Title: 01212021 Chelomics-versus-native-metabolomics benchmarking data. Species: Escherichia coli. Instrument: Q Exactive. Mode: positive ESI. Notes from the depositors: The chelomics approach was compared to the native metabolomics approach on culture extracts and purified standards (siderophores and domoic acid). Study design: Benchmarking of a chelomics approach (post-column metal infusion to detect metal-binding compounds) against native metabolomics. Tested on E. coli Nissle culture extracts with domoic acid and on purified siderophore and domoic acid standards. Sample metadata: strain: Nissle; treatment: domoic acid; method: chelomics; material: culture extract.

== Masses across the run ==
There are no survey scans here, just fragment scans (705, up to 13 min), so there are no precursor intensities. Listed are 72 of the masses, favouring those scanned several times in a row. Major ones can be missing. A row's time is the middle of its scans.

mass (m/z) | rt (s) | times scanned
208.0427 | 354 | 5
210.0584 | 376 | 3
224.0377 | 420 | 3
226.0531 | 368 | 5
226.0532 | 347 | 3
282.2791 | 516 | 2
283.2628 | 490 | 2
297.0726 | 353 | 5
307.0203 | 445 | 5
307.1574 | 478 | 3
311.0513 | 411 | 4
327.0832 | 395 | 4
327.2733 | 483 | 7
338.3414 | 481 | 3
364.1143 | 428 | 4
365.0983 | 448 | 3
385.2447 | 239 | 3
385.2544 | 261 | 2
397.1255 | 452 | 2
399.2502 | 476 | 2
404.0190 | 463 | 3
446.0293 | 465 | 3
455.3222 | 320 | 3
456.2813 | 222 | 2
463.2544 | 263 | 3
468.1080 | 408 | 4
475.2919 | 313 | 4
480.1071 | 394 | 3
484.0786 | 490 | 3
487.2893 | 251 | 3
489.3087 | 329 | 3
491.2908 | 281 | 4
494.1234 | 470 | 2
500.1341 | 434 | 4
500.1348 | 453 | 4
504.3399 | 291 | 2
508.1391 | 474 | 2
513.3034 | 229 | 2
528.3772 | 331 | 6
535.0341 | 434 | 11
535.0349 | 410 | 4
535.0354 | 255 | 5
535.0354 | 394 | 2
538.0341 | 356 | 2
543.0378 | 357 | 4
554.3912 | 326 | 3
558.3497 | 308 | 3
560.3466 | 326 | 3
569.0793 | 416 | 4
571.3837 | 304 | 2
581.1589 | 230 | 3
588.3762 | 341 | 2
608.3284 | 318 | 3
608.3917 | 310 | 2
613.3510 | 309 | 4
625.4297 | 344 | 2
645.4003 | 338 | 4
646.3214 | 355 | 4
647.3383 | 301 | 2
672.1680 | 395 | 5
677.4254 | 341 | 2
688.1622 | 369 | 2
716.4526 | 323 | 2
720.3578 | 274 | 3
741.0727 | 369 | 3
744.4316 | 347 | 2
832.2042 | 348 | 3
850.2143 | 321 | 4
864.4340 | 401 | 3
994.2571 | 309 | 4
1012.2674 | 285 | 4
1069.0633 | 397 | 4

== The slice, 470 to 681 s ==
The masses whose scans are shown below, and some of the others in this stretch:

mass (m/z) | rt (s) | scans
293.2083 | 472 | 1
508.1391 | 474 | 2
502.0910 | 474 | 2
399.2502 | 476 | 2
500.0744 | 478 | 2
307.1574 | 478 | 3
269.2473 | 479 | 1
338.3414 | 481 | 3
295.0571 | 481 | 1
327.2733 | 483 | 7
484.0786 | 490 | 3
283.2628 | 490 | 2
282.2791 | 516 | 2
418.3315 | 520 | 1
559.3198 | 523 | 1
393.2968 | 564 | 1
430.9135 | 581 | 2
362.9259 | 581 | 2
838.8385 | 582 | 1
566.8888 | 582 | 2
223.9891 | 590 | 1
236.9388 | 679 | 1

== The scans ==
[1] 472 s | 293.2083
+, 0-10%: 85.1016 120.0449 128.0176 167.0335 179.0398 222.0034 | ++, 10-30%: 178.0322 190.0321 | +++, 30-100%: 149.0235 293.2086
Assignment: The ion is C16H30NaO3+. Another ion of the same compound would help confirm this.

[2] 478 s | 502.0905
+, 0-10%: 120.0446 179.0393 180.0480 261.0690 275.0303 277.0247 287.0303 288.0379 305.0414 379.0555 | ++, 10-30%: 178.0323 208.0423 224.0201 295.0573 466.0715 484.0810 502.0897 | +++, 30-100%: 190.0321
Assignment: The ion is best explained as C20H14F2N7O7+.
Annotated peaks:
  502.0897 C20H14F2N7O7+ precursor
  484.0810 C20H12F2N7O6+ (H2O lost)
  466.0715 C20H10F2N7O5+ (2 H2O lost)

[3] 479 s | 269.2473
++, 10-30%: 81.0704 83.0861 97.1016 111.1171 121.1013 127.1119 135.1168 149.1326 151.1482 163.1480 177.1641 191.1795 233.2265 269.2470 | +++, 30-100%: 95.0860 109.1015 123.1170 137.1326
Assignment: Ion C17H33O2+, likely [M+H]+ of C17H32O2; structure open.
Annotated peaks:
  269.2470 C17H33O2+ precursor
  233.2265 C17H29+ (2 H2O lost)
  191.1795 C14H23+
  151.1482 C11H19+
  137.1326 C10H17+
  135.1168 C10H15+
  127.1119 C8H15O+
  123.1170 C9H15+
  121.1013 C9H13+
  111.1171 C8H15+
  109.1015 C8H13+
  97.1016 C7H13+
  95.0860 C7H11+
  83.0861 C6H11+
  81.0704 C6H9+

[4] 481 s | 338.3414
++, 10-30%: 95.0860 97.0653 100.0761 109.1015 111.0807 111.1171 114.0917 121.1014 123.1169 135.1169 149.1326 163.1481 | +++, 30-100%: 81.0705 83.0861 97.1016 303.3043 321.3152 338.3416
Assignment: Ion C22H44NO+, likely [M+H]+ of C22H43NO; structure open.
Annotated peaks:
  338.3416 C22H44NO+ precursor
  321.3152 C22H41O+ (NH3 lost)
  303.3043 C22H39+ (H2O + NH3 lost)
  163.1481 C12H19+
  149.1326 C11H17+
  135.1169 C10H15+
  123.1169 C9H15+
  121.1014 C9H13+
  114.0917 C6H12NO+
  111.1171 C8H15+
  111.0807 C7H11O+
  109.1015 C8H13+
  100.0761 C5H10NO+
  97.1016 C7H13+
  97.0653 C6H9O+
  95.0860 C7H11+
  83.0861 C6H11+
  81.0705 C6H9+

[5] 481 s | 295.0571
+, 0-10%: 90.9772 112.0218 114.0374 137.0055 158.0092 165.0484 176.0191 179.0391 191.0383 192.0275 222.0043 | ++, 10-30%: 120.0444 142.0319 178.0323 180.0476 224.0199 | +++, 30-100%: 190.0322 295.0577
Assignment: Ion C13H15N2O2S2+, likely [M+H]+ of C13H14N2O2S2; structure open.
Annotated peaks:
  295.0577 C13H15N2O2S2+ precursor
  224.0199 C10H10NOS2+ (C3H5NO lost)
  222.0043 C10H8NOS2+ (C3H7NO lost)
  190.0322 C10H8NOS+
  180.0476 C9H10NOS+
  178.0323 C9H8NOS+
  165.0484 C8H9N2S+
  158.0092 C6H8NS2+
  142.0319 C6H8NOS+
  137.0055 C7H5OS+
  120.0444 C7H6NO+
  114.0374 C5H8NS+
  112.0218 C5H6NS+
Chance of each structure for C13H14N2O2S2 [M+H]+:
  20% O=CC1CSC(C2CSC(c3ccccc3O)=N2)N1 (in silico)
  80% not listed

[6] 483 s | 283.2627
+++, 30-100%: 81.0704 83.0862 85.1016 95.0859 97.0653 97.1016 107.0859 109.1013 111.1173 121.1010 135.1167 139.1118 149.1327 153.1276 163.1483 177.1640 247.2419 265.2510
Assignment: The ion is C18H35O2+.
Annotated peaks:
  247.2419 C18H31+ (2 H2O lost)
  153.1276 C10H17O+
  149.1327 C11H17+
  139.1118 C9H15O+
  135.1167 C10H15+
  121.1010 C9H13+
  111.1173 C8H15+
  109.1013 C8H13+
  107.0859 C8H11+
  97.1016 C7H13+
  97.0653 C6H9O+
  95.0859 C7H11+
  85.1016 C6H13+
  83.0862 C6H11+
  81.0704 C6H9+

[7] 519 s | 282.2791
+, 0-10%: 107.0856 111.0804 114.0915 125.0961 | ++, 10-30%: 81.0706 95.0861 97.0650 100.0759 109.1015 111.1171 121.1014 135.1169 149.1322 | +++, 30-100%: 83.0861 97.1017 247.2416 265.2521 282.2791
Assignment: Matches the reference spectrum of FA 18:1 amide: C18H35NO, ion [M+H]+.
Annotated peaks:
  282.2791 C18H36NO+ precursor
  265.2521 C18H33O+ (NH3 lost)
  247.2416 C18H31+ (H2O + NH3 lost)
  149.1322 C11H17+
  135.1169 C10H15+
  125.0961 C8H13O+
  121.1014 C9H13+
  114.0915 C6H12NO+
  111.1171 C8H15+
  109.1015 C8H13+
  107.0856 C8H11+
  100.0759 C5H10NO+
  97.1017 C7H13+
  95.0861 C7H11+
  83.0861 C6H11+
  81.0706 C6H9+

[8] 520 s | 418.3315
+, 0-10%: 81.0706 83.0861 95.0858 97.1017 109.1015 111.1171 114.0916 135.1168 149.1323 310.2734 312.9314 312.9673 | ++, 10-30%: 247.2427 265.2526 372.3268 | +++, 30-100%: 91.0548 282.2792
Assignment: The ion is C26H44NO3+.
Annotated peaks:
  372.3268 C25H42NO+ (CH2O2 lost)
  310.2734 C19H36NO2+
  282.2792 C18H36NO+
  265.2526 C18H33O+
  247.2427 C18H31+
  149.1323 C11H17+
  135.1168 C10H15+
  114.0916 C6H12NO+
  111.1171 C8H15+
  109.1015 C8H13+
  97.1017 C7H13+
  95.0858 C7H11+
  91.0548 C7H7+
  83.0861 C6H11+
  81.0706 C6H9+

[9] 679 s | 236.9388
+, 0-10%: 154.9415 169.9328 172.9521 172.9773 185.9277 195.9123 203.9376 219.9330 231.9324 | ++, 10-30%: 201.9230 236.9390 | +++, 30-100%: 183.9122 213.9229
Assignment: Reads as inorganic or metal-containing ion.

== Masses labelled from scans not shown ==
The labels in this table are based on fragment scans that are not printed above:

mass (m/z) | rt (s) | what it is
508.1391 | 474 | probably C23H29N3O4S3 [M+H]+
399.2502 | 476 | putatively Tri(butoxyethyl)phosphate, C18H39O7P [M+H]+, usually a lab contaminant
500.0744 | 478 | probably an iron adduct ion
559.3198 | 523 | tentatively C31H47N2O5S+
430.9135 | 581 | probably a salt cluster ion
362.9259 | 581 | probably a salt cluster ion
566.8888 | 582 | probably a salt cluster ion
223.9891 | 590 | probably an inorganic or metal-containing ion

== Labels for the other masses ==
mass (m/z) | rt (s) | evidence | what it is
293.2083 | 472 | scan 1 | probably C16H30NaO3+
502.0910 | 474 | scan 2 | C20H14F2N7O7+
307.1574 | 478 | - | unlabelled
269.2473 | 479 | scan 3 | probably C17H32O2 [M+H]+
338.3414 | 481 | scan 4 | probably C22H43NO [M+H]+
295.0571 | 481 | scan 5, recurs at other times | probably C13H14N2O2S2 [M+H]+ (perhaps background, or a peak's tail)
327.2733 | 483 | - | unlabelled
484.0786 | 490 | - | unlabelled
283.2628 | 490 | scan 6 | C18H35O2+
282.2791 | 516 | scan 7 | putatively FA 18:1 amide, C18H35NO [M+H]+, usually a lab contaminant
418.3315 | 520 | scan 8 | C26H44NO3+
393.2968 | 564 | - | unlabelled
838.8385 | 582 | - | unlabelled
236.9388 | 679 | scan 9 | probably an inorganic or metal-containing ion